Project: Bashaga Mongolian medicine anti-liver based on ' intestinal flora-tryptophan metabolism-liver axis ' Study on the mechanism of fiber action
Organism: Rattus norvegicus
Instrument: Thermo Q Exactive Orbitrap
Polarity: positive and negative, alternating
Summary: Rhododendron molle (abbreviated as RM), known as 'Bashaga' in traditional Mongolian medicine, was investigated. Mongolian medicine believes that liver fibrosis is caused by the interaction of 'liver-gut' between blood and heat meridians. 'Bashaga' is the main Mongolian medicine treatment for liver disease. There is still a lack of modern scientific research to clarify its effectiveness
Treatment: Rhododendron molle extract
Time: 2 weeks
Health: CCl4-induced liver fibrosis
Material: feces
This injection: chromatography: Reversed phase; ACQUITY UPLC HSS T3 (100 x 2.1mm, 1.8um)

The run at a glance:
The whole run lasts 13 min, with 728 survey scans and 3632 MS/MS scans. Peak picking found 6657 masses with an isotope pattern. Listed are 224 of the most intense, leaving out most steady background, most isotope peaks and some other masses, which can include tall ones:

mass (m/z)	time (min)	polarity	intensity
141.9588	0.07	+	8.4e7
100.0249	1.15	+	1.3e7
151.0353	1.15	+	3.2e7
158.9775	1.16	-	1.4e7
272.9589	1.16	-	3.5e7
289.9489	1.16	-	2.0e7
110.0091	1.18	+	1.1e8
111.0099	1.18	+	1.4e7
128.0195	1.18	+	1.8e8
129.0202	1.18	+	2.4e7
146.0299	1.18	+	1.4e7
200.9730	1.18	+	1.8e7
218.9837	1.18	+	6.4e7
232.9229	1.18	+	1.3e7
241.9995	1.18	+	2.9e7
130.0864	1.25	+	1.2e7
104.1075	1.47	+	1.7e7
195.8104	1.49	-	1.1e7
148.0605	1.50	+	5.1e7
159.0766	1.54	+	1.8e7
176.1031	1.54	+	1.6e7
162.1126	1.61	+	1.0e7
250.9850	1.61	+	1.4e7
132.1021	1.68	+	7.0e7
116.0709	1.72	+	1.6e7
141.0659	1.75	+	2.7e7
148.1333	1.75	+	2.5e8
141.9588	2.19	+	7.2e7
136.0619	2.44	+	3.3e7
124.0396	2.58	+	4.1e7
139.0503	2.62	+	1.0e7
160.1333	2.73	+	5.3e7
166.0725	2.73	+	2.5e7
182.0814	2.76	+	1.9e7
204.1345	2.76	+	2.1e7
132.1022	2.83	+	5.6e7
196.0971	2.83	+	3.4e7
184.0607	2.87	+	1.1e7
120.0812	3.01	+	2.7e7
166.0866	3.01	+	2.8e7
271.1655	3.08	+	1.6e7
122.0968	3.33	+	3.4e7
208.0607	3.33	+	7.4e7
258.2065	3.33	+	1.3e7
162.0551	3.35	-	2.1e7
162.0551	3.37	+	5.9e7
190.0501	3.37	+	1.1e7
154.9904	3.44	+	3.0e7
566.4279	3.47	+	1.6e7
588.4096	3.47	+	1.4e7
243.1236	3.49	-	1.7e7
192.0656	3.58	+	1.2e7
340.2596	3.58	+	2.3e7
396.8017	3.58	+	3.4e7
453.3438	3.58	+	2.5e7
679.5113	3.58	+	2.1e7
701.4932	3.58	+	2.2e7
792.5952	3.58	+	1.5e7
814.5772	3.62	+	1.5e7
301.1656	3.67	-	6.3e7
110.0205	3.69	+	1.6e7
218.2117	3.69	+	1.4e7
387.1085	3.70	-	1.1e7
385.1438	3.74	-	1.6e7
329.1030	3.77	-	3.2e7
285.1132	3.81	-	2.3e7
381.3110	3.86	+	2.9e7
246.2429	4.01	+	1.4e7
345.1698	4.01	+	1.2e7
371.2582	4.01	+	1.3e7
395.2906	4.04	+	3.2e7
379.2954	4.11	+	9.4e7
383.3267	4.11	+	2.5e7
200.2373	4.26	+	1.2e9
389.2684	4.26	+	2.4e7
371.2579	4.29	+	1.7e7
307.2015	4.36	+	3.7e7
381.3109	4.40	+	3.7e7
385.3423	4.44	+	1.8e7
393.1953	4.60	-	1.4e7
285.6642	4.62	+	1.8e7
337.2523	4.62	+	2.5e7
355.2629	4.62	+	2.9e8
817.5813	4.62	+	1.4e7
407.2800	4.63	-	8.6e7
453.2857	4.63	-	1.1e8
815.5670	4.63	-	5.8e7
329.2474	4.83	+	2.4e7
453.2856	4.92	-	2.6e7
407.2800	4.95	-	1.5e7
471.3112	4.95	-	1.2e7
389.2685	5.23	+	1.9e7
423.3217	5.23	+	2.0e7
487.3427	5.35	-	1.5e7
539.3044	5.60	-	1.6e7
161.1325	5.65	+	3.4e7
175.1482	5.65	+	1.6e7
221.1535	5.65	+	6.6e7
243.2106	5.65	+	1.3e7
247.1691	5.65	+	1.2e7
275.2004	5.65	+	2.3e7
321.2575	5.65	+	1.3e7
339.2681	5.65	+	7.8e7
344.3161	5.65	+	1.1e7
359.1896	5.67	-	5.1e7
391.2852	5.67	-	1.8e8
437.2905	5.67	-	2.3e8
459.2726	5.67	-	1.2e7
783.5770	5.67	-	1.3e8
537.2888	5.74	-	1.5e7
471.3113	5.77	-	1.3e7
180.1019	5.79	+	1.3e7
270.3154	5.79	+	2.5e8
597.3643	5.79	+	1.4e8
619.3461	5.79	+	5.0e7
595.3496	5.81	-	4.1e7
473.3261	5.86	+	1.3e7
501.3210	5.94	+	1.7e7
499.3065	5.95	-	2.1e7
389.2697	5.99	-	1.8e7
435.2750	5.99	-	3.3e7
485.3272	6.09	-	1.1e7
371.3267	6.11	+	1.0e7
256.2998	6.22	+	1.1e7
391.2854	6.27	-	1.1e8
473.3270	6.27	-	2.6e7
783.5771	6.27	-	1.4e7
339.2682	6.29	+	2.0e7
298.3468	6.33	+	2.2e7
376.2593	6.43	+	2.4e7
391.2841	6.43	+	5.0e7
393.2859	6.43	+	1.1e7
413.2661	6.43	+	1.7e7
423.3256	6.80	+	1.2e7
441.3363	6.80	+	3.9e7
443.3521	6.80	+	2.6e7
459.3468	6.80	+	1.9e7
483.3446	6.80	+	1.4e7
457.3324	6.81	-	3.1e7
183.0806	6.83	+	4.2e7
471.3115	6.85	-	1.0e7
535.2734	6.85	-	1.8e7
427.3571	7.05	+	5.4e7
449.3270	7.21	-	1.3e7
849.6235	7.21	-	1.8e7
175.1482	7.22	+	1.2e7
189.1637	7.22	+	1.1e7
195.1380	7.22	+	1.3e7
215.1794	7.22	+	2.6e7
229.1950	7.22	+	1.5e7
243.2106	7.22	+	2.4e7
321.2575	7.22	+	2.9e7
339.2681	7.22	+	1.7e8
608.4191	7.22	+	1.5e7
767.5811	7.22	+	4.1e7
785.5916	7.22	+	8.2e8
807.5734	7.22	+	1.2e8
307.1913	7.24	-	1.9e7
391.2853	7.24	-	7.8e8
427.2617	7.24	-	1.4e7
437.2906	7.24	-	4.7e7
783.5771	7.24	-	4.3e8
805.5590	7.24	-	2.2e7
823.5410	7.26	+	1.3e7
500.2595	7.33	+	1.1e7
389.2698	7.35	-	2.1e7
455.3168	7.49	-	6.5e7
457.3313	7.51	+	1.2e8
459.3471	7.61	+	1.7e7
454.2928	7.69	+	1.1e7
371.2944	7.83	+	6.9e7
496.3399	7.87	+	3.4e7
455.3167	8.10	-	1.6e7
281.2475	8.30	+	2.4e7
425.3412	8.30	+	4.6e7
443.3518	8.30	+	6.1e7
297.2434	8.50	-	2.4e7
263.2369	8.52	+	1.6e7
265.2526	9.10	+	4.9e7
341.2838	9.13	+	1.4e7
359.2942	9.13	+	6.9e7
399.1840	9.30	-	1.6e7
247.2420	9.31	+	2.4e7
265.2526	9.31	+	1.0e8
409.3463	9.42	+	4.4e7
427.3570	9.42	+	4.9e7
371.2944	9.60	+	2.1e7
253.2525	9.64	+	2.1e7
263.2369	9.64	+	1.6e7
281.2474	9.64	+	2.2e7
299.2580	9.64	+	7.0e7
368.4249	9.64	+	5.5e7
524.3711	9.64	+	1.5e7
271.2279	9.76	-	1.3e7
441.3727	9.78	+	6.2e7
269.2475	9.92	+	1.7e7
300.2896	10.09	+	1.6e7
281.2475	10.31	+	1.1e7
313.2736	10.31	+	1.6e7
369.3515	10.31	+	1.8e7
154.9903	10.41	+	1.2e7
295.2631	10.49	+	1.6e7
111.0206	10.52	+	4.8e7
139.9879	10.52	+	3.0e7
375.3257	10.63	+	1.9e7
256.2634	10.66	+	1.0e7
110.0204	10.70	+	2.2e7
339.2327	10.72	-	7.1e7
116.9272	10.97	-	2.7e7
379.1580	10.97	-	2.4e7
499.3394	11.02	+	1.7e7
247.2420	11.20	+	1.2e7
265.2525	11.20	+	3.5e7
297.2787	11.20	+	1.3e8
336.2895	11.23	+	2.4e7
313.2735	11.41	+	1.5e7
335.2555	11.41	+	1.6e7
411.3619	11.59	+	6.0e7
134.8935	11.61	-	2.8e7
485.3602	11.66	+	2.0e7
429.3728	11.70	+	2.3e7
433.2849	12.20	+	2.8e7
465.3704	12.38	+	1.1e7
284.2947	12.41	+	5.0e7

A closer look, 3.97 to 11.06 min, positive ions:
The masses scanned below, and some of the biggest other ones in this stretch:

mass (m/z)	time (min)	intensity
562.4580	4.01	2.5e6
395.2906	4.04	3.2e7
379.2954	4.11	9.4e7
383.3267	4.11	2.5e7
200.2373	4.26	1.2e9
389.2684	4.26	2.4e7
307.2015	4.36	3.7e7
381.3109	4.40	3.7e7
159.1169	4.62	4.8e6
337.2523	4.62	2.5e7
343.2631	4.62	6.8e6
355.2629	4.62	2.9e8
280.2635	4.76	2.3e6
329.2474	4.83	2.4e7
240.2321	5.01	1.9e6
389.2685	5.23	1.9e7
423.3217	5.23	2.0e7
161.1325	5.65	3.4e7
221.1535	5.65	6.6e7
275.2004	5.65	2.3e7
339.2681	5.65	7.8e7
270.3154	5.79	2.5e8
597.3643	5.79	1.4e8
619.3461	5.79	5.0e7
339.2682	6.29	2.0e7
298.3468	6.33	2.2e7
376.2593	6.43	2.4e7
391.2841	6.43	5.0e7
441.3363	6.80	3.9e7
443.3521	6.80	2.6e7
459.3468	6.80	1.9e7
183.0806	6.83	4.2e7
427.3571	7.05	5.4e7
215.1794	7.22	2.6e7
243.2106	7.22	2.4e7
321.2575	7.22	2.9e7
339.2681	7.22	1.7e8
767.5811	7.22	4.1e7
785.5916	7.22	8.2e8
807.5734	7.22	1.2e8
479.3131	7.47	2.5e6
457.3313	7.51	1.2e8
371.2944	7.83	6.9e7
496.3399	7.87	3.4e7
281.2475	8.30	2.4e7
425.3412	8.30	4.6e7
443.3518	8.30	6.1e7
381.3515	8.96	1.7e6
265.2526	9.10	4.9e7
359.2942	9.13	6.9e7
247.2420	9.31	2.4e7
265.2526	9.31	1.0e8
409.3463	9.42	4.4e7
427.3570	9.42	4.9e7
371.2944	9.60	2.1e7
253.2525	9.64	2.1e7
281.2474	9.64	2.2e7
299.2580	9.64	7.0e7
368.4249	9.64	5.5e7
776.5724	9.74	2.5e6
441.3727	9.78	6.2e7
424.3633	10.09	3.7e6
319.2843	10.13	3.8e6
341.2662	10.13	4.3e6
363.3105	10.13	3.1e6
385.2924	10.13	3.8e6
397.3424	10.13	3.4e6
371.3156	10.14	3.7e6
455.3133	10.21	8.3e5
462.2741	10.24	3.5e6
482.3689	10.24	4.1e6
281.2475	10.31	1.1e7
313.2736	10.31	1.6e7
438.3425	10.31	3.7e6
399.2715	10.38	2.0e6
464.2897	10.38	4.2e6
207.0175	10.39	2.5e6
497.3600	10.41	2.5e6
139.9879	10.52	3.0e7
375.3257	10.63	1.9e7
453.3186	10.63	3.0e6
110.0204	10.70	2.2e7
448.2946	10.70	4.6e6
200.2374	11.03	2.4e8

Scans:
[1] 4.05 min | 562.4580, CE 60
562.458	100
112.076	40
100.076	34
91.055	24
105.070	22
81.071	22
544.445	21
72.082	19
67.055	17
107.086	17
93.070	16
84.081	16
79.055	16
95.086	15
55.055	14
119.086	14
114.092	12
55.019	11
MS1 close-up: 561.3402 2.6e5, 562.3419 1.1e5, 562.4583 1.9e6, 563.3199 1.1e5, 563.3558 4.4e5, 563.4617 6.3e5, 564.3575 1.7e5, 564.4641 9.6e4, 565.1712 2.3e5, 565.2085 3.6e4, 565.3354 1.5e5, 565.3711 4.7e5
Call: Tentative formulas, best first: C33H60N3O4+ 0.86; C31H65NO5P+ 0.11. Top candidate: [M+H]+ of C33H59N3O4. Under C33H60N3O4+: fragment formulas: 119.086 C9H11+, 114.092 C6H12NO+, 112.076 C6H10NO+, 107.086 C8H11+, 105.070 C8H9+, 100.076 C5H10NO+, 95.086 C7H11+, 93.070 C7H9+, 91.055 C7H7+, 84.081 C5H10N+, 81.071 C6H9+, 79.055 C6H7+, 72.082 C4H10N+, 67.055 C5H7+, 55.055 C4H7+, 55.019 C3H3O+. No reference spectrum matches.

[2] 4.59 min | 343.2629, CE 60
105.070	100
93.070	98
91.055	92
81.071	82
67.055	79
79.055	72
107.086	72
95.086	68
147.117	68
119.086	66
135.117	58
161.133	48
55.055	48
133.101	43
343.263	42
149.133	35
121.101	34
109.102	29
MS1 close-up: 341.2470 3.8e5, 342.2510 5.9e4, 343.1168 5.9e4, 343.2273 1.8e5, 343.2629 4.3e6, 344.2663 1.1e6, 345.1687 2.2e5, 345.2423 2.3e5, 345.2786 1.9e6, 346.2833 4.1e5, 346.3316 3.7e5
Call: Composition C23H35O2+; not identified further. Confidence 1.00. Class: Fatty Acyls.
Assigned peaks:
- 55.055 C4H7+
- 67.055 C5H7+
- 79.055 C6H7+
- 81.071 C6H9+
- 91.055 C7H7+
- 93.070 C7H9+
- 95.086 C7H11+
- 105.070 C8H9+
- 107.086 C8H11+
- 109.102 C8H13+
- 119.086 C9H11+
- 121.101 C9H13+
- 133.101 C10H13+
- 135.117 C10H15+
- 147.117 C11H15+
- 149.133 C11H17+
- 161.133 C12H17+
- 343.263 precursor

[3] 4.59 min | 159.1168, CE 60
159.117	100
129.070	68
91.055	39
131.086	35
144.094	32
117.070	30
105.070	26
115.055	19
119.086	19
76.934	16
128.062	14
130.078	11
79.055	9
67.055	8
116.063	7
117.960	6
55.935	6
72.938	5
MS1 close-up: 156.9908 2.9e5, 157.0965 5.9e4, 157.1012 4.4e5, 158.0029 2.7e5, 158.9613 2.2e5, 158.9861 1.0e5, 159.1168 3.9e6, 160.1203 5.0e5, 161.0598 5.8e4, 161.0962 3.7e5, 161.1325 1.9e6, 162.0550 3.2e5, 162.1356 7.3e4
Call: Composition C12H15+; not identified further. Confidence 1.00.
Assigned peaks:
- 67.055 C5H7+ loss of C7H8
- 79.055 C6H7+ loss of C6H8
- 91.055 C7H7+ loss of C5H8
- 105.070 C8H9+ loss of C4H6
- 115.055 C9H7+ loss of C3H8
- 116.063 C9H8+•
- 117.070 C9H9+ loss of C3H6
- 119.086 C9H11+ loss of C3H4
- 129.070 C10H9+ loss of C2H6
- 130.078 C10H10+•
- 131.086 C10H11+ loss of C2H4
- 144.094 C11H12+•
- 159.117 precursor

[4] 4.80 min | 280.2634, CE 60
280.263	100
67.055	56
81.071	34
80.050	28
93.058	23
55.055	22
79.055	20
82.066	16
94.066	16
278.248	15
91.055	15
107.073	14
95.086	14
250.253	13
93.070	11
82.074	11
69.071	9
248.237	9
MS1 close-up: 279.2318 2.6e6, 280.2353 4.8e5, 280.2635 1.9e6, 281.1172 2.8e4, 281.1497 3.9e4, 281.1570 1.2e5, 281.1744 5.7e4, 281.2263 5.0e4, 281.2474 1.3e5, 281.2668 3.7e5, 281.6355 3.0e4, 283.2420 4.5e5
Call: Composition C18H34NO+; not identified further. Confidence 0.98.
Assigned peaks:
- 55.055 C4H7+
- 67.055 C5H7+
- 69.071 C5H9+
- 79.055 C6H7+
- 80.050 C5H6N+
- 81.071 C6H9+
- 82.066 C5H8N+
- 91.055 C7H7+
- 93.058 C6H7N+•
- 93.070 C7H9+
- 94.066 C6H8N+
- 95.086 C7H11+
- 107.073 C7H9N+•
- 250.253 C17H32N+ loss of CH2O
- 280.263 precursor

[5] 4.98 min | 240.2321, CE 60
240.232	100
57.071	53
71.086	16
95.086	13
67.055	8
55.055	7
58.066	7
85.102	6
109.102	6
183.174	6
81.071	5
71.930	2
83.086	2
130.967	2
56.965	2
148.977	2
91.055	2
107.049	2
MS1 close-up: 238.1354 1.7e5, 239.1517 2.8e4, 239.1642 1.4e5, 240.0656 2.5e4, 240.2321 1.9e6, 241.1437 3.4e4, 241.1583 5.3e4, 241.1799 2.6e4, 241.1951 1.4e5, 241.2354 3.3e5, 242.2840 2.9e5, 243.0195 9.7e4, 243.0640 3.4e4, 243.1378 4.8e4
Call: Composition C15H30NO+; not identified further. Confidence 1.00.
Structure candidates for C15H31NO2 [M+H-H2O]+, most likely first:
- Lauric isopropanolamide, CCCCCCCCCCCC(=O)NCC(C)O: 0.15
- N-(3-hydroxypropyl)dodecanamide, CCCCCCCCCCCC(=O)NCCCO: 0.08
- something else: 0.77
Assigned peaks:
- 55.055 C4H7+
- 57.071 C4H9+
- 58.066 C3H8N+
- 67.055 C5H7+
- 71.086 C5H11+
- 81.071 C6H9+
- 83.086 C6H11+
- 85.102 C6H13+
- 95.086 C7H11+
- 109.102 C8H13+
- 240.232 precursor

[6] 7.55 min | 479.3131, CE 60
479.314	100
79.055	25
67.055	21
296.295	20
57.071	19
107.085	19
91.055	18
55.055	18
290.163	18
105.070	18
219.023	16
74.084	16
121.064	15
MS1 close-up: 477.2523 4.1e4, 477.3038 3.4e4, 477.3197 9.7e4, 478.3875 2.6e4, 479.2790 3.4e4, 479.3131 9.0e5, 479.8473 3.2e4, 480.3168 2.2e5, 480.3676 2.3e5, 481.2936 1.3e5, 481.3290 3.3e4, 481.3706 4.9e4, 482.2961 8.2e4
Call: Ion formula probably C29H44NaO4+. This ion alone may not settle the call. Confidence 0.89.
Assigned peaks:
- 55.055 C4H7+
- 57.071 C4H9+
- 67.055 C5H7+
- 79.055 C6H7+
- 91.055 C7H7+
- 105.070 C8H9+
- 107.085 C8H11+
- 479.314 precursor

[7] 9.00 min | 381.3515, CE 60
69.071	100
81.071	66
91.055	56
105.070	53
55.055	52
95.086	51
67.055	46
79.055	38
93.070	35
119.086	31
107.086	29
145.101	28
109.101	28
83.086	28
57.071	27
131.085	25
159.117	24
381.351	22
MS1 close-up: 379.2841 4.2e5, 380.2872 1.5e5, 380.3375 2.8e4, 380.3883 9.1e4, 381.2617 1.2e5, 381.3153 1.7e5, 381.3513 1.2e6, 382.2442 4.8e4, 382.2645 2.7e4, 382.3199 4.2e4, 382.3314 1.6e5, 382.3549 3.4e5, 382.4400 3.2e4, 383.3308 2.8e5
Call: Ion formula probably C28H45+. Confidence 0.78.
Assigned peaks:
- 55.055 C4H7+
- 57.071 C4H9+
- 67.055 C5H7+
- 69.071 C5H9+
- 79.055 C6H7+
- 81.071 C6H9+
- 83.086 C6H11+
- 91.055 C7H7+
- 93.070 C7H9+
- 95.086 C7H11+
- 105.070 C8H9+
- 107.086 C8H11+
- 109.101 C8H13+
- 119.086 C9H11+
- 131.085 C10H11+
- 145.101 C11H13+
- 159.117 C12H15+
- 381.351 precursor

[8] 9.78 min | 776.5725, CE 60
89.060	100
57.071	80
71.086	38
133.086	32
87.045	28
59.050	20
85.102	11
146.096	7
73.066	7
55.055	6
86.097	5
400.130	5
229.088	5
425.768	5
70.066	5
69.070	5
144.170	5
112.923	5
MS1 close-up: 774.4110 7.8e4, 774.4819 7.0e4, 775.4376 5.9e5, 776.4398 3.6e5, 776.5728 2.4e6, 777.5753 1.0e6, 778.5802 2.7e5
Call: Ion C38H82NO14+, likely [M+NH4]+ of C38H78O14; structure open. Confidence 0.89. Class: Organooxygen compounds.
Structure candidates for C38H78O14 [M+NH4]+, most likely first:
- CCCCCCCCCCCCOCCOCCOCCOCCOCCOCCOCCOCCOCCOCCOCCOCCOCCO: 0.47
- something else: 0.53
Assigned peaks:
- 55.055 C4H7+
- 57.071 C4H9+
- 59.050 C3H7O+
- 69.070 C5H9+
- 71.086 C5H11+
- 73.066 C4H9O+
- 85.102 C6H13+
- 87.045 C4H7O2+
- 89.060 C4H9O2+
- 133.086 C6H13O3+
- 229.088 C14H13O3+

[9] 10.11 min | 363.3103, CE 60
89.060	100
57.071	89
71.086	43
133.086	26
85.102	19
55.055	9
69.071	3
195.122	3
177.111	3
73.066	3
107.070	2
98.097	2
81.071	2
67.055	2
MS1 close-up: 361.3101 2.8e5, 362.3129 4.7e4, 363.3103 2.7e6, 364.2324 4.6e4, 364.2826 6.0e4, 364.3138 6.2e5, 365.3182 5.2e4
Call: Likely 3,6,9,12-Tetraoxatetracosan-1-ol, CCCCCCCCCCCCOCCOCCOCCOCCO or a close isomer (C20H42O5, [M+H]+). Confidence 0.89. Class: Organooxygen compounds.
Assigned peaks:
- 55.055 C4H7+
- 57.071 C4H9+
- 71.086 C5H11+
- 85.102 C6H13+

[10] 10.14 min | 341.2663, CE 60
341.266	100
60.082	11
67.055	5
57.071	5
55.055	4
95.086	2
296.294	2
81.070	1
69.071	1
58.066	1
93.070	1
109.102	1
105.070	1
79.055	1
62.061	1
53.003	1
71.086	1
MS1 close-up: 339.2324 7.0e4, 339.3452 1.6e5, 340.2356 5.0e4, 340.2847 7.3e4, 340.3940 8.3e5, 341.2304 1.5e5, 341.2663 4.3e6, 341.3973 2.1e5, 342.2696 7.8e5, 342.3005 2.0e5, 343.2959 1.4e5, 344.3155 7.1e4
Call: Composition C18H38NaO4+; not identified further. Confidence 0.98. Class: Organooxygen compounds. This ion alone may not settle the call.
Assigned peaks:
- 53.003 C3HO+
- 55.055 C4H7+
- 57.071 C4H9+
- 67.055 C5H7+
- 69.071 C5H9+
- 71.086 C5H11+
- 79.055 C6H7+
- 81.070 C6H9+
- 93.070 C7H9+
- 95.086 C7H11+
- 105.070 C8H9+
- 109.102 C8H13+
- 341.266 precursor

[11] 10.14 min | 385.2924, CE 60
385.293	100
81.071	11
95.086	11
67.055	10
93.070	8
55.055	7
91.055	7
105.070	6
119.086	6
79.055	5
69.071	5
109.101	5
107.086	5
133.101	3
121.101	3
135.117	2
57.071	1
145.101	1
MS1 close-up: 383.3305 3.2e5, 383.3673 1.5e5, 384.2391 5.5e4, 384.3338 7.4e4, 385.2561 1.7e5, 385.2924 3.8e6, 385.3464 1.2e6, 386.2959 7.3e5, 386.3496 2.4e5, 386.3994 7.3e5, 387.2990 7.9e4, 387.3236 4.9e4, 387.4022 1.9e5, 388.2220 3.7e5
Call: Elutes with scan 9, and the two masses fit one molecule, C20H42O5, as [M+H]+ there and [M+Na]+ here. Likely 3,6,9,12-Tetraoxatetracosan-1-ol, CCCCCCCCCCCCOCCOCCOCCOCCO or a close isomer (C20H42O5, [M+Na]+). Confidence 0.84. Class: Organooxygen compounds. This ion alone may not settle the call.
Assigned peaks:
- 55.055 C4H7+
- 57.071 C4H9+
- 67.055 C5H7+
- 69.071 C5H9+
- 79.055 C6H7+
- 81.071 C6H9+
- 91.055 C7H7+
- 93.070 C7H9+
- 95.086 C7H11+
- 105.070 C8H9+
- 107.086 C8H11+
- 109.101 C8H13+
- 119.086 C9H11+
- 121.101 C9H13+
- 133.101 C10H13+
- 135.117 C10H15+
- 145.101 C11H13+
- 385.293 precursor

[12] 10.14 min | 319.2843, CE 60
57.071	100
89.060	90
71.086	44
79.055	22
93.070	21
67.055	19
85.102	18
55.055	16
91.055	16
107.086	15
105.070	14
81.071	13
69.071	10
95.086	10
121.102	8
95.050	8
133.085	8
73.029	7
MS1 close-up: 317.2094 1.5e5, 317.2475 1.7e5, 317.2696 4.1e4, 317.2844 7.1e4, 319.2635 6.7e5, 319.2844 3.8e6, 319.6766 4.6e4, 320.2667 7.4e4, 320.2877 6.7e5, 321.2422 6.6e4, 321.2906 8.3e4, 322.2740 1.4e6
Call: Likely Triethylene Glycol Monododecyl Ether, CCCCCCCCCCCCOCCOCCOCCO or a close isomer (C18H38O4, [M+H]+). Confidence 0.71. Class: Organooxygen compounds.
Assigned peaks:
- 55.055 C4H7+
- 57.071 C4H9+
- 67.055 C5H7+
- 69.071 C5H9+
- 71.086 C5H11+
- 73.029 C3H5O2+
- 79.055 C6H7+
- 81.071 C6H9+
- 85.102 C6H13+
- 91.055 C7H7+
- 93.070 C7H9+
- 95.050 C6H7O+
- 95.086 C7H11+
- 105.070 C8H9+
- 107.086 C8H11+
- 121.102 C9H13+

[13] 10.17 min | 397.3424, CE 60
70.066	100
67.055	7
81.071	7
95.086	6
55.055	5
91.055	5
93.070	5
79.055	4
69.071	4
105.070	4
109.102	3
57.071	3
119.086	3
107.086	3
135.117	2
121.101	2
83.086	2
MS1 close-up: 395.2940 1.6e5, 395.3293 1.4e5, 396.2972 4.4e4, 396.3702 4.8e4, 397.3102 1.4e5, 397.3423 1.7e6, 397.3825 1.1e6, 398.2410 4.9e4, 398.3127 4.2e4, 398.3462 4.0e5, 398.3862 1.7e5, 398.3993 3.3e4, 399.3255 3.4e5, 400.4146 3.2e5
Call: Ion formula probably C23H45N2O3+. Confidence 0.88.
Assigned peaks:
- 55.055 C4H7+
- 67.055 C5H7+
- 69.071 C5H9+
- 70.066 C4H8N+
- 79.055 C6H7+
- 81.071 C6H9+
- 91.055 C7H7+
- 93.070 C7H9+
- 95.086 C7H11+

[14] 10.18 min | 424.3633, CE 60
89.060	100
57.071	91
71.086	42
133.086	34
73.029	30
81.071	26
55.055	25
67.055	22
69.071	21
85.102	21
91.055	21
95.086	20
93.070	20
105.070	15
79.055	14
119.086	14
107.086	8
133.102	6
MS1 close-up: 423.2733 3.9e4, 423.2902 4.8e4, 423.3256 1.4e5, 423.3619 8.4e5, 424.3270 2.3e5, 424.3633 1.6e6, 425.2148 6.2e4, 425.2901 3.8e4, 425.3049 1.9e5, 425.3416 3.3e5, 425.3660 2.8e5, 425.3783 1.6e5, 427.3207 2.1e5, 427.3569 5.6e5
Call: [M+NH4]+ of C22H46O6; a weak lead is Laureth-5, CCCCCCCCCCCCOCCOCCOCCOCCOCCO or something close to it. Confidence 0.50. Class: Organooxygen compounds.
Assigned peaks:
- 55.055 C4H7+
- 57.071 C4H9+
- 67.055 C5H7+
- 69.071 C5H9+
- 71.086 C5H11+
- 73.029 C3H5O2+
- 79.055 C6H7+
- 81.071 C6H9+
- 85.102 C6H13+
- 91.055 C7H7+
- 93.070 C7H9+
- 95.086 C7H11+
- 105.070 C8H9+
- 107.086 C8H11+
- 119.086 C9H11+
- 133.102 C10H13+

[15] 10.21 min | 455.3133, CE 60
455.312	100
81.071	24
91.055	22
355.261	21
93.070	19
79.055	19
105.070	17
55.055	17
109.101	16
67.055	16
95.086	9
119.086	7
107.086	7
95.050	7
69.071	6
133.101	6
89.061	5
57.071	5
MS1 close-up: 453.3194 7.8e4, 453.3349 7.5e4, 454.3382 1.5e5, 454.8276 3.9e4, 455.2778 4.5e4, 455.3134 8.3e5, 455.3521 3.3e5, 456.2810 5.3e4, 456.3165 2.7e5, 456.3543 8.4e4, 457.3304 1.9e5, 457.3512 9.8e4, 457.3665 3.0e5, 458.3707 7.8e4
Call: Low-mass fragments fit 119.086 C9H11+, 109.101 C8H13+, 107.086 C8H11+, 105.070 C8H9+, 95.086 C7H11+, 95.050 C6H7O+, 93.070 C7H9+, 91.055 C7H7+, 81.071 C6H9+, 79.055 C6H7+. Often a marker: 91.055 (benzyl or tropylium); isomers are possible. No formula scored well. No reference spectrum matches.

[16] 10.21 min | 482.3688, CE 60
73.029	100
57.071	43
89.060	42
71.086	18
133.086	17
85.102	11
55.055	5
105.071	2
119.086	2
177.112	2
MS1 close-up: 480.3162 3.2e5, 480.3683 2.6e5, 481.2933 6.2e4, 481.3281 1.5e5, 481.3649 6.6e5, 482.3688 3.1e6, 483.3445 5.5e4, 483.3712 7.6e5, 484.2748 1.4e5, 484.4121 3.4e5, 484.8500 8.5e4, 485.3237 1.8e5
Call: Ion formula probably C24H52NO8+. Confidence 0.59.
Assigned peaks:
- 55.055 C4H7+
- 57.071 C4H9+
- 71.086 C5H11+
- 73.029 C3H5O2+
- 85.102 C6H13+
- 89.060 C4H9O2+
- 133.086 C6H13O3+

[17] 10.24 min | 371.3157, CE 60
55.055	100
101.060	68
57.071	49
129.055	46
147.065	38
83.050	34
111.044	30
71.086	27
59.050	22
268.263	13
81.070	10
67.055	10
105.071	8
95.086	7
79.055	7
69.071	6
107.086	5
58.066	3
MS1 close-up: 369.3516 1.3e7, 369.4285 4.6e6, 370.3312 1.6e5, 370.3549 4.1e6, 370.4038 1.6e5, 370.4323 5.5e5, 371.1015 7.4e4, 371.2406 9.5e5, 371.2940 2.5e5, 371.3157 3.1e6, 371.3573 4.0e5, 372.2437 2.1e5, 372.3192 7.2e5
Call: [M+H]+ of C22H42O4; best candidate, uncertain: Di(2-ethylhexyl) adipate, CCCCC(CC)COC(=O)CCCCC(=O)OCC(CC)CCCC. Confidence 0.55. Class: Fatty Acyls.
Structure candidates for C22H42O4 [M+H]+, most likely first:
- Di(2-ethylhexyl) adipate, CCCCC(CC)COC(=O)CCCCC(=O)OCC(CC)CCCC: 0.55
- something else: 0.45
Assigned peaks:
- 55.055 C4H7+
- 57.071 C4H9+
- 59.050 C3H7O+
- 67.055 C5H7+
- 69.071 C5H9+
- 71.086 C5H11+
- 79.055 C6H7+
- 81.070 C6H9+
- 83.050 C5H7O+
- 95.086 C7H11+
- 101.060 C5H9O2+
- 105.071 C8H9+
- 107.086 C8H11+
- 111.044 C6H7O2+
- 129.055 C6H9O3+
- 147.065 C6H11O4+

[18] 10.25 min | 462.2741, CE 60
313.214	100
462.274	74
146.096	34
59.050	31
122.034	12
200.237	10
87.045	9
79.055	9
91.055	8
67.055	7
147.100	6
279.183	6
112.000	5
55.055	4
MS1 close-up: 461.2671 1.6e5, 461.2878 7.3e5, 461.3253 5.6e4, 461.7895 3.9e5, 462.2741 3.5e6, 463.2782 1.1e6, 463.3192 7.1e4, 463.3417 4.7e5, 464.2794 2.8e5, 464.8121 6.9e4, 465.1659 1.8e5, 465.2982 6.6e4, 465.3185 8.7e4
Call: Low-mass fragments fit 91.055 C7H7+, 87.045 C4H7O2+, 79.055 C6H7+, 67.055 C5H7+. No formula scored well. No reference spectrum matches.

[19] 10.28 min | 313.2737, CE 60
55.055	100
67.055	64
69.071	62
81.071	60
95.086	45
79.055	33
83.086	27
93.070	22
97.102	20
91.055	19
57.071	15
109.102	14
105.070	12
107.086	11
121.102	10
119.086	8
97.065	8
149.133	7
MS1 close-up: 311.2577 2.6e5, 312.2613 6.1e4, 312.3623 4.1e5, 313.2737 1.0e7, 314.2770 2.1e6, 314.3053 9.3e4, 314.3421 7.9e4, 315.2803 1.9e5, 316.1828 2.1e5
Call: A weak lead: FA 18:1;O methyl ester, C19H36O3, [M+H]+. Confidence 0.85.
Assigned peaks:
- 55.055 C4H7+
- 57.071 C4H9+
- 67.055 C5H7+
- 69.071 C5H9+
- 79.055 C6H7+
- 81.071 C6H9+
- 83.086 C6H11+
- 91.055 C7H7+
- 93.070 C7H9+
- 95.086 C7H11+
- 97.065 C6H9O+
- 97.102 C7H13+
- 105.070 C8H9+
- 107.086 C8H11+
- 109.102 C8H13+
- 119.086 C9H11+
- 121.102 C9H13+
- 149.133 C11H17+

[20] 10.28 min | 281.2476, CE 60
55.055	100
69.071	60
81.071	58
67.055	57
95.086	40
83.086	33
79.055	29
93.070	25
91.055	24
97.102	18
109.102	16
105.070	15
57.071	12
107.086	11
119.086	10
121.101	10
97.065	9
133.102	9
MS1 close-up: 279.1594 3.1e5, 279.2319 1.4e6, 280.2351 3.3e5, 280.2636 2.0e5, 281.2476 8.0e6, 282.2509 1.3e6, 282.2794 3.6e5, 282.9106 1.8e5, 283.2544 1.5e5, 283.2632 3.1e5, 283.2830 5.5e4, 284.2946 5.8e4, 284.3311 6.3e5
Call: Composition C18H33O2+; not identified further. Confidence 1.00.
Assigned peaks:
- 55.055 C4H7+
- 57.071 C4H9+
- 67.055 C5H7+
- 69.071 C5H9+
- 79.055 C6H7+
- 81.071 C6H9+
- 83.086 C6H11+
- 91.055 C7H7+
- 93.070 C7H9+
- 95.086 C7H11+
- 97.065 C6H9O+
- 97.102 C7H13+
- 105.070 C8H9+
- 107.086 C8H11+
- 109.102 C8H13+
- 119.086 C9H11+
- 121.101 C9H13+
- 133.102 C10H13+

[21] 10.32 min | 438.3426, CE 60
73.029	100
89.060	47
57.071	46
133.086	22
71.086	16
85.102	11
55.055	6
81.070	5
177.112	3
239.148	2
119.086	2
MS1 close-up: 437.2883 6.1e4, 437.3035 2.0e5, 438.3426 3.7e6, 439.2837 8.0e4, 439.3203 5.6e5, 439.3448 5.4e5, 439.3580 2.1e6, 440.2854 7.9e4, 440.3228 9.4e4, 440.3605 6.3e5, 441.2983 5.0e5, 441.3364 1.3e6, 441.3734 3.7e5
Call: Ion C22H48NO7+, likely [M+NH4]+ of C22H44O7; structure open. Confidence 0.81.
Assigned peaks:
- 55.055 C4H7+
- 57.071 C4H9+
- 71.086 C5H11+
- 73.029 C3H5O2+
- 81.070 C6H9+
- 85.102 C6H13+
- 89.060 C4H9O2+
- 133.086 C6H13O3+

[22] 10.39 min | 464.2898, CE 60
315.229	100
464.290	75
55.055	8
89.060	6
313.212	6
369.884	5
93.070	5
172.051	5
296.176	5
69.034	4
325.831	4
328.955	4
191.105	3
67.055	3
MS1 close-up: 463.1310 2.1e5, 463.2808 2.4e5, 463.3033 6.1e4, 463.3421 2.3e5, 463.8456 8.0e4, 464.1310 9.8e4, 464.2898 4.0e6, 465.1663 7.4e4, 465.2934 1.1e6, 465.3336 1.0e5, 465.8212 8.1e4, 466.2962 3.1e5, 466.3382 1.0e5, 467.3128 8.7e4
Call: Low-mass fragments fit 172.051 C9H6N3O+, 93.070 C7H9+, 89.060 C4H9O2+. No formula scored well. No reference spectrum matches.

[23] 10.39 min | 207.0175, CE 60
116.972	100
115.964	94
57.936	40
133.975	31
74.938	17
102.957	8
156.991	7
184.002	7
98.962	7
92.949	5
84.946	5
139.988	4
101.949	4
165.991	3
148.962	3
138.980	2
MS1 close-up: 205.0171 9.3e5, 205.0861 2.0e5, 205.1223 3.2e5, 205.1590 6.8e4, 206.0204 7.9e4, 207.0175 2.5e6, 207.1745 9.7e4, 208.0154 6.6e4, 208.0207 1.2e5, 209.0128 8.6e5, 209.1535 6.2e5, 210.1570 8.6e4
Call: Reads as inorganic or metal-containing ion. Confidence 0.80.

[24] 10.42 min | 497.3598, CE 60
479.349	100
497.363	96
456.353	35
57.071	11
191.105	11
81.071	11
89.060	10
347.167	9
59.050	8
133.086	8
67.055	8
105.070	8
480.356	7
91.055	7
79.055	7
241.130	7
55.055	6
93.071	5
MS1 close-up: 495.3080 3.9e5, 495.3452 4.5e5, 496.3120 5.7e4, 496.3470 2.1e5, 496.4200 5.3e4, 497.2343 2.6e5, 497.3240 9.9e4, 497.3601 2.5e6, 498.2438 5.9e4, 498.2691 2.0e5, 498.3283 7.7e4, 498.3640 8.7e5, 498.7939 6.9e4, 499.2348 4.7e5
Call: Ion formula probably C30H50NaO4+. A better scan would help confirm this.

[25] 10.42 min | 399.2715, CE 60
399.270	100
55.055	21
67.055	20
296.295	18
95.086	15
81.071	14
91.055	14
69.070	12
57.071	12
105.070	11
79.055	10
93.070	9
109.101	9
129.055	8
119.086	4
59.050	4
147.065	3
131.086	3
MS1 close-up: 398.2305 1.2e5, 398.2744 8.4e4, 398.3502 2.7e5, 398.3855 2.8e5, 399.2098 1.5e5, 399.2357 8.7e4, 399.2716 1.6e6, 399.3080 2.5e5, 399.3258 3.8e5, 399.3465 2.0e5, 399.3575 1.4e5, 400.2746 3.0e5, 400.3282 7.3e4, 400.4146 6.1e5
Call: Low-mass fragments fit 131.086 C10H11+, 129.055 C6H9O3+, 119.086 C9H11+, 105.070 C8H9+, 95.086 C7H11+, 93.070 C7H9+, 91.055 C7H7+, 81.071 C6H9+, 79.055 C6H7+, 69.070 C5H9+, 67.055 C5H7+, 59.050 C3H7O+, 57.071 C4H9+. Often a marker: 91.055 (benzyl or tropylium); isomers are possible. No formula scored well. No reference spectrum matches.

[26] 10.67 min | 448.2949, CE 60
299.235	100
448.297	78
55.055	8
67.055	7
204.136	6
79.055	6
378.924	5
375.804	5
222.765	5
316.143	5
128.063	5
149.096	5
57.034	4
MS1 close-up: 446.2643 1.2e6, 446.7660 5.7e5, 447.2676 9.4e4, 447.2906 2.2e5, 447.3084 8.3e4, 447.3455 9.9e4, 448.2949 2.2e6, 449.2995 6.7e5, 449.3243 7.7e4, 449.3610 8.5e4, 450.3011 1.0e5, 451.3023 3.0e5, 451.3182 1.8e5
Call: Low-mass fragments fit 79.055 C6H7+, 67.055 C5H7+. No formula scored well. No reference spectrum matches.

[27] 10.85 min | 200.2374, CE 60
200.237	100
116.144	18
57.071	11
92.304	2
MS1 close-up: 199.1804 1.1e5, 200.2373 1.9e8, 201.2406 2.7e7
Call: Composition C13H30N+; not identified further. A better scan would help confirm this. Confidence 0.97.
Assigned peaks:
- 57.071 C4H9+
- 116.144 C7H18N+ loss of C6H12
- 200.237 precursor

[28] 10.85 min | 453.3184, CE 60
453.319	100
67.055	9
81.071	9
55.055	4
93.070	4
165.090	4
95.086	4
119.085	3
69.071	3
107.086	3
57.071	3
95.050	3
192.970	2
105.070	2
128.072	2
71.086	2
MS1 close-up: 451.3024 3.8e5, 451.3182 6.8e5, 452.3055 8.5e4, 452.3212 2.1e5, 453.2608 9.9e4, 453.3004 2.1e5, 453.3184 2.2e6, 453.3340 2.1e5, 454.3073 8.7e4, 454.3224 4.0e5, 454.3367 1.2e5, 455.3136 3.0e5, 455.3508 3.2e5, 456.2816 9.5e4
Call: Low-mass fragments fit 107.086 C8H11+, 95.086 C7H11+, 95.050 C6H7O+, 93.070 C7H9+, 81.071 C6H9+, 71.086 C5H11+, 69.071 C5H9+. No formula scored well. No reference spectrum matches.

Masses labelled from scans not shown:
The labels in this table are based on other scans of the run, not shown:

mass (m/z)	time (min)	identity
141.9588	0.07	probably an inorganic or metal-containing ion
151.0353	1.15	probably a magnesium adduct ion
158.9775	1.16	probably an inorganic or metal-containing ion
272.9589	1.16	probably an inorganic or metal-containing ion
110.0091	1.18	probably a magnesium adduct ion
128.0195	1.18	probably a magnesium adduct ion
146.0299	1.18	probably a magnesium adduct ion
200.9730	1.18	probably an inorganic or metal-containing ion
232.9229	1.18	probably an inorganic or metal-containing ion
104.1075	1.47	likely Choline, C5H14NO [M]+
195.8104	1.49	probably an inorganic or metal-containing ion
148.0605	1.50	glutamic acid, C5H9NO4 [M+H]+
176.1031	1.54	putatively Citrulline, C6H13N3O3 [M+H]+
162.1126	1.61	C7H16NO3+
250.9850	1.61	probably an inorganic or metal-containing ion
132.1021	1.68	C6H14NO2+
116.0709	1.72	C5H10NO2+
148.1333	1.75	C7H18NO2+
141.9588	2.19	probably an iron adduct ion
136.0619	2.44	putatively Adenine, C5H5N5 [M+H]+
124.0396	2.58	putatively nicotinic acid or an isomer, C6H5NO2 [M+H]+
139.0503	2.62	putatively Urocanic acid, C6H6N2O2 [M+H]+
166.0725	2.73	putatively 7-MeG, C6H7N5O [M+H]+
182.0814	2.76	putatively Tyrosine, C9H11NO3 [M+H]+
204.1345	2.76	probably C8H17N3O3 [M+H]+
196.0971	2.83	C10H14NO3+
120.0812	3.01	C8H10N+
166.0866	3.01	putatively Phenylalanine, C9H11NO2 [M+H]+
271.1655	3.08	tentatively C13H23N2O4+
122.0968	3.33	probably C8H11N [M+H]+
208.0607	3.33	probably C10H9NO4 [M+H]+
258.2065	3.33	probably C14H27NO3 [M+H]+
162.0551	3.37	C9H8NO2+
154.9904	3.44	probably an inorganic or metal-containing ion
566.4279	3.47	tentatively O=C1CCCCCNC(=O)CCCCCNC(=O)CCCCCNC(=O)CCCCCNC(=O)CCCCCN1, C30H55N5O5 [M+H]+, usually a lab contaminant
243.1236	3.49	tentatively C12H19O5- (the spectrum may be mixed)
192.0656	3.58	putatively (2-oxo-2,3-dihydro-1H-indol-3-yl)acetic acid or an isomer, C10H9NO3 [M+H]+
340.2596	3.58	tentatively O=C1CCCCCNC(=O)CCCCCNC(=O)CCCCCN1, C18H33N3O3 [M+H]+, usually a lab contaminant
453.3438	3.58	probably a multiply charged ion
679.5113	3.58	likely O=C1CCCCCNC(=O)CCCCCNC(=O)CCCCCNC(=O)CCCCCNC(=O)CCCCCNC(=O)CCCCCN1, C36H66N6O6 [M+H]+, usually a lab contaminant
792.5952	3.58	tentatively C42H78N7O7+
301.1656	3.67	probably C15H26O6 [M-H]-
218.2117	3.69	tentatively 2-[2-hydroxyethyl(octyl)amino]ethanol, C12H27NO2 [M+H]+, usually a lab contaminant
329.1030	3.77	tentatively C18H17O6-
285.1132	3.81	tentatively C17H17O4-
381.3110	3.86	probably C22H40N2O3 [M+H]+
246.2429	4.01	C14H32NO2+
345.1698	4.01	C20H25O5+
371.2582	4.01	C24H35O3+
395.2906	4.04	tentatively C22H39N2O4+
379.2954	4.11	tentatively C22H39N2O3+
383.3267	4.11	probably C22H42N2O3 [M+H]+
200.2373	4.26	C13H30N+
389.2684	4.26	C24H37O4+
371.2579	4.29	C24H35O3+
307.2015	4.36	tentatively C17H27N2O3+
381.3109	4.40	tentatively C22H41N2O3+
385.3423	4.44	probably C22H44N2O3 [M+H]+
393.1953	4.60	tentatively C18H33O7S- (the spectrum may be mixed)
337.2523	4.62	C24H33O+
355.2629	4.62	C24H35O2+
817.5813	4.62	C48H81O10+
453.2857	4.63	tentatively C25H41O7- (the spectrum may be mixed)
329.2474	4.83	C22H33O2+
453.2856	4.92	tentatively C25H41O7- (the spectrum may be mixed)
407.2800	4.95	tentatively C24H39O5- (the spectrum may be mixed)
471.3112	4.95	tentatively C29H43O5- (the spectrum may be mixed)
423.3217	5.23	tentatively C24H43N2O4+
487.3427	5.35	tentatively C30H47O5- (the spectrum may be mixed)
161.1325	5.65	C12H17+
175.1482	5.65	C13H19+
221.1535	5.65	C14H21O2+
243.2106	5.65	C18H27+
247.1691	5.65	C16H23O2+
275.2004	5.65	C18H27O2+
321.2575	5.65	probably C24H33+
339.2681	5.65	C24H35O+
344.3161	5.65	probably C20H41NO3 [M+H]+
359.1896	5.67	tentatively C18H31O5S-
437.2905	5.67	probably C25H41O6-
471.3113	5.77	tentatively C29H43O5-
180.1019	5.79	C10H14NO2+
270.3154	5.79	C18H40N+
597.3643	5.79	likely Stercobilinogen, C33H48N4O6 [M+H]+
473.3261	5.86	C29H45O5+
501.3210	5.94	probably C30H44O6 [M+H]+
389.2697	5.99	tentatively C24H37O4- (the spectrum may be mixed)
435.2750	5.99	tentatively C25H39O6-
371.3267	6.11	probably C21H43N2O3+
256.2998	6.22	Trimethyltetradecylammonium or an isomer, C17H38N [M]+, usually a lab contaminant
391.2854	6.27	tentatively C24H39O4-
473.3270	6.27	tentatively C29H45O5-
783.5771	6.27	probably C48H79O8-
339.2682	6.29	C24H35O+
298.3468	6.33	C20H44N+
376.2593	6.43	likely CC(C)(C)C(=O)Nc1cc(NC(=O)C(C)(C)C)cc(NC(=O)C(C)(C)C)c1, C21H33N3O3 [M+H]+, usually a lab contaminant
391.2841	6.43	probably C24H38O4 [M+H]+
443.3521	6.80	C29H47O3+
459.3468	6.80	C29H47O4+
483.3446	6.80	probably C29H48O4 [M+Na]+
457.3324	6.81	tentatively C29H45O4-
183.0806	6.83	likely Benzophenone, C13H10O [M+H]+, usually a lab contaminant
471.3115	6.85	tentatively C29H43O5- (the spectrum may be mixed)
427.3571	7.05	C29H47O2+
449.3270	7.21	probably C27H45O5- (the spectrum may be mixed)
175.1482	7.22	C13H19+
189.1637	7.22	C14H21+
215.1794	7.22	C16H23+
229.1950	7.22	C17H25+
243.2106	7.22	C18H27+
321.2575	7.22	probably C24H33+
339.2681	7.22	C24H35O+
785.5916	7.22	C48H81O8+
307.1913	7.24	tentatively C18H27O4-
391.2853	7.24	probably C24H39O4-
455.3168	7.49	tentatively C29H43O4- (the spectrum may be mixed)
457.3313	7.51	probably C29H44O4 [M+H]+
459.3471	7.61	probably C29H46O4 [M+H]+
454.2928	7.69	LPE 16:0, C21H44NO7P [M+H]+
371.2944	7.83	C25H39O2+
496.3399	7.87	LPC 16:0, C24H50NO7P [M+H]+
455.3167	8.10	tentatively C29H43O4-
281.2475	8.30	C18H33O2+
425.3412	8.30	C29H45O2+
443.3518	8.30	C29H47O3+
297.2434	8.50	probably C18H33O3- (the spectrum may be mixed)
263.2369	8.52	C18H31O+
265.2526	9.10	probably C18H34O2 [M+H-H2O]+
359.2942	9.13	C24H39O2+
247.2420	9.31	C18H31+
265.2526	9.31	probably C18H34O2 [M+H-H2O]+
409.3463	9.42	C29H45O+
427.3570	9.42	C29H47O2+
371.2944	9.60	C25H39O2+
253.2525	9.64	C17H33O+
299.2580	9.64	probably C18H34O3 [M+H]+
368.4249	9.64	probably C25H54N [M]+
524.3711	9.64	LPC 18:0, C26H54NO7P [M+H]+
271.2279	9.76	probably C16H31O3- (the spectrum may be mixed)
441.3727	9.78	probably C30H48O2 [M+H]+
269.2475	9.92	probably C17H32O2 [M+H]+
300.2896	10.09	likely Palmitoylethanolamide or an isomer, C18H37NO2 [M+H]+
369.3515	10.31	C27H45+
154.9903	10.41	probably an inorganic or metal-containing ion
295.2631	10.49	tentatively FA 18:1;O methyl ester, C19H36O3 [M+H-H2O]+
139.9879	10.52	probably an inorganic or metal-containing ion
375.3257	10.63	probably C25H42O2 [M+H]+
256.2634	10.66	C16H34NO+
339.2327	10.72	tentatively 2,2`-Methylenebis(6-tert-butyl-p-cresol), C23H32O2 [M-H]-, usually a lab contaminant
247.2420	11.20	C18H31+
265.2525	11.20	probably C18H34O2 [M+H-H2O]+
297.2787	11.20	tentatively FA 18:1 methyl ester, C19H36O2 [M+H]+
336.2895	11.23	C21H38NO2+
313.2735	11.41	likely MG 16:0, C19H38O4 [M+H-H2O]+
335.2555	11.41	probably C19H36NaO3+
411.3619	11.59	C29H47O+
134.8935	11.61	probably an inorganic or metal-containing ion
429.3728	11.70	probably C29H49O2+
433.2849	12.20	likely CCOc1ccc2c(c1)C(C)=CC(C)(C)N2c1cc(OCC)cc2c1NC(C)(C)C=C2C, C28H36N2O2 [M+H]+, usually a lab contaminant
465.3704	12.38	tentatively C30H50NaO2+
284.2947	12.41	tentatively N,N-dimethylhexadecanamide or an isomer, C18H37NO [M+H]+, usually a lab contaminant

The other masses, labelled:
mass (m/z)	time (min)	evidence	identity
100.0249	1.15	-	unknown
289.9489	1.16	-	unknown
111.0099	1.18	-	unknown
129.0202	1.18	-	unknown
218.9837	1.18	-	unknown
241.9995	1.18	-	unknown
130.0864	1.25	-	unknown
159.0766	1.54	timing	probably [M+H-NH3]+ of the molecule that gives 176.1031 (putatively Citrulline)
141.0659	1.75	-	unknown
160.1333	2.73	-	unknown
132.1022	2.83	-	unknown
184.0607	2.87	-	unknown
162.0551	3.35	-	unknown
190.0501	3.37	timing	probably [M+H-H2O]+ of the molecule that gives 208.0607 (C10H9NO4)
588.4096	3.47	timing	probably [M+Na]+ of the molecule that gives 566.4279 (C30H55N5O5), usually a lab contaminant
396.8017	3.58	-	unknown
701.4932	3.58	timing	probably [M+Na]+ of the molecule that gives 679.5113 (C36H66N6O6), usually a lab contaminant
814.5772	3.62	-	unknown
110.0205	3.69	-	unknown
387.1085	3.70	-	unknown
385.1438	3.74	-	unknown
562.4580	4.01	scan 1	unknown
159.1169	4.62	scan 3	C12H15+
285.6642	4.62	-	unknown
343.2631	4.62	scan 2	C23H35O2+
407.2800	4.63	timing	probably [M-H]- of the molecule that gives 453.2857 (tentatively C24H40O5)
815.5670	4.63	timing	probably [2M-H]- of the molecule that gives 453.2857 (tentatively C24H40O5)
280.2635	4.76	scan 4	C18H34NO+
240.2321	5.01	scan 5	C15H30NO+
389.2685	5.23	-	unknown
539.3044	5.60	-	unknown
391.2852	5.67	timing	probably [M-H]- of the molecule that gives 437.2905 (C24H40O4)
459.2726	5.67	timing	probably [M-H+HCOONa]- of the molecule that gives 437.2905 (C24H40O4)
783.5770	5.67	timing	probably [2M-H]- of the molecule that gives 437.2905 (C24H40O4)
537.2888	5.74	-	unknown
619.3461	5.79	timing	probably [M+Na]+ of the molecule that gives 597.3643 (likely Stercobilinogen)
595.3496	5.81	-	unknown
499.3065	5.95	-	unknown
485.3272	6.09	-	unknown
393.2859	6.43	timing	probably [M+NH4]+ of the molecule that gives 376.2593 (C21H33N3O3), usually a lab contaminant
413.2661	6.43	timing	probably [M+Na]+ of the molecule that gives 391.2841 (C24H38O4)
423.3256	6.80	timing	probably [M+H-2H2O]+ of the molecule that gives 459.3468 (C29H46O4)
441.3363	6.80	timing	probably [M+H-H2O]+ of the molecule that gives 459.3468 (C29H46O4)
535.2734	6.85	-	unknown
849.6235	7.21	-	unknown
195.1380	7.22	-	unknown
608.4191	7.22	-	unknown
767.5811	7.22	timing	probably [M+H-H2O]+ of the molecule that gives 785.5916 (C48H80O8)
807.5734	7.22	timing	probably [M+Na]+ of the molecule that gives 785.5916 (C48H80O8)
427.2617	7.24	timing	probably [M+Cl]- of the molecule that gives 391.2853 (C24H40O4)
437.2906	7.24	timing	probably [M+HCOO]- of the molecule that gives 391.2853 (C24H40O4)
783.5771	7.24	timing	probably [2M-H]- of the molecule that gives 391.2853 (C24H40O4)
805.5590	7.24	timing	probably [2M+Na-2H]- of the molecule that gives 391.2853 (C24H40O4)
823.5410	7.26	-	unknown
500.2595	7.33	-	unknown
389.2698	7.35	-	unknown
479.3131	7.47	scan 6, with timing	probably [M+Na]+ of the molecule that gives 457.3313 (C29H44O4)
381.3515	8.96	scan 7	tentatively C28H45+
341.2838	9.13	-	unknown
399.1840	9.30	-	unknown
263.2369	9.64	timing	probably [M+H-2H2O]+ of the molecule that gives 299.2580 (C18H34O3)
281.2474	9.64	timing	probably [M+H-H2O]+ of the molecule that gives 299.2580 (C18H34O3)
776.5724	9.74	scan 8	probably C38H78O14 [M+NH4]+, in a PEG-type series, so probably a contaminant
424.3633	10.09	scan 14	tentatively Laureth-5 or an isomer, C22H46O6 [M+NH4]+, usually a lab contaminant
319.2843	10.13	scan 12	likely Triethylene Glycol Monododecyl Ether or an isomer, C18H38O4 [M+H]+, usually a lab contaminant
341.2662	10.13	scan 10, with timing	probably [M+Na]+ of the molecule that gives 319.2843 (likely Triethylene Glycol Monododecyl Ether or an isomer), usually a lab contaminant
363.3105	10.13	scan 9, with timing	probably [M+H]+ of the molecule that gives 385.2924 (likely 3,6,9,12-Tetraoxatetracosan-1-ol or an isomer), usually a lab contaminant
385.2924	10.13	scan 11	likely 3,6,9,12-Tetraoxatetracosan-1-ol or an isomer, C20H42O5 [M+Na]+, usually a lab contaminant
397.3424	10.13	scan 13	tentatively C23H45N2O3+
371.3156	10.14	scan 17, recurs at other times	tentatively Di(2-ethylhexyl) adipate, C22H42O4 [M+H]+, usually a lab contaminant (perhaps background, or a peak's tail)
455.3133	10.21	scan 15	unknown
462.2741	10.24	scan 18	unknown
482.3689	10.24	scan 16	tentatively C24H52NO8+, in a PEG-type series, so probably a contaminant
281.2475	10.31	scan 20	C18H33O2+
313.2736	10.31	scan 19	tentatively FA 18:1;O methyl ester, C19H36O3 [M+H]+
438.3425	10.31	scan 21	probably C22H44O7 [M+NH4]+, in a PEG-type series, so probably a contaminant
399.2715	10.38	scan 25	unknown
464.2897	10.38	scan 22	unknown
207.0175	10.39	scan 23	probably an inorganic or metal-containing ion
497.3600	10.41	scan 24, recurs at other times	tentatively C30H50NaO4+ (perhaps background, or a peak's tail)
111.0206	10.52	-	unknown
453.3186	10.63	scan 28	unknown
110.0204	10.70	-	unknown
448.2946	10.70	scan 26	unknown
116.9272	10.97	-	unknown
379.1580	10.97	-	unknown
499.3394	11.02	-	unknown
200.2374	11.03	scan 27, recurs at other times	probably C13H30N+ (perhaps background, or a peak's tail)
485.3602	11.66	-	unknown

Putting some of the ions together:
- At 1.54 min, 2 masses probably come from one molecule, putatively Citrulline (C6H13N3O3): 176.1031 [M+H]+ and 159.0766 [M+H-NH3]+.
- At 3.33 min, 2 masses probably come from one molecule, C10H9NO4: 208.0607 [M+H]+ and 190.0501 [M+H-H2O]+.
- At 3.47 min, 2 masses probably come from one molecule, tentatively O=C1CCCCCNC(=O)CCCCCNC(=O)CCCCCNC(=O)CCCCCNC(=O)CCCCCN1 (C30H55N5O5), usually a lab contaminant: 566.4279 [M+H]+ and 588.4096 [M+Na]+.
- At 3.58 min, 2 masses probably come from one molecule, likely O=C1CCCCCNC(=O)CCCCCNC(=O)CCCCCNC(=O)CCCCCNC(=O)CCCCCNC(=O)CCCCCN1 (C36H66N6O6), usually a lab contaminant: 679.5113 [M+H]+ and 701.4932 [M+Na]+.
- At 4.63 min, 3 masses probably come from one molecule, C24H40O5: 453.2857 [M+HCOO]-, 407.2800 [M-H]- and 815.5670 [2M-H]-.
- At 5.67 min, 4 masses probably come from one molecule, C24H40O4: 437.2905 [M+HCOO]-, 391.2852 [M-H]-, 459.2726 [M-H+HCOONa]- and 783.5770 [2M-H]-.
- At 5.79 min, 2 masses probably come from one molecule, likely Stercobilinogen (C33H48N4O6): 597.3643 [M+H]+ and 619.3461 [M+Na]+.
- At 6.43 min, 2 masses probably come from one molecule, likely CC(C)(C)C(=O)Nc1cc(NC(=O)C(C)(C)C)cc(NC(=O)C(C)(C)C)c1 (C21H33N3O3), usually a lab contaminant: 376.2593 [M+H]+ and 393.2859 [M+NH4]+.
- At 6.43 min, 2 masses probably come from one molecule, C24H38O4: 391.2841 [M+H]+ and 413.2661 [M+Na]+.
- At 6.80 min, 3 masses probably come from one molecule, C29H46O4: 459.3468 [M+H]+, 441.3363 [M+H-H2O]+ and 423.3256 [M+H-2H2O]+.
- At 7.22 min, 3 masses probably come from one molecule, C48H80O8: 785.5916 [M+H]+, 807.5734 [M+Na]+ and 767.5811 [M+H-H2O]+.
- At 7.24 min, 5 masses probably come from one molecule, C24H40O4: 391.2853 [M-H]-, 437.2906 [M+HCOO]-, 427.2617 [M+Cl]-, 783.5771 [2M-H]- and 805.5590 [2M+Na-2H]-.
- At 7.51 min, 2 masses probably come from one molecule, C29H44O4: 457.3313 [M+H]+ and 479.3131 [M+Na]+.
- At 9.64 min, 3 masses probably come from one molecule, C18H34O3: 299.2580 [M+H]+, 281.2474 [M+H-H2O]+ and 263.2369 [M+H-2H2O]+.
- At 10.13 min, 2 masses probably come from one molecule, likely 3,6,9,12-Tetraoxatetracosan-1-ol or an isomer (C20H42O5), usually a lab contaminant: 385.2924 [M+Na]+ and 363.3105 [M+H]+.
- At 10.13 min, 2 masses probably come from one molecule, likely Triethylene Glycol Monododecyl Ether or an isomer (C18H38O4), usually a lab contaminant: 319.2843 [M+H]+ and 341.2662 [M+Na]+.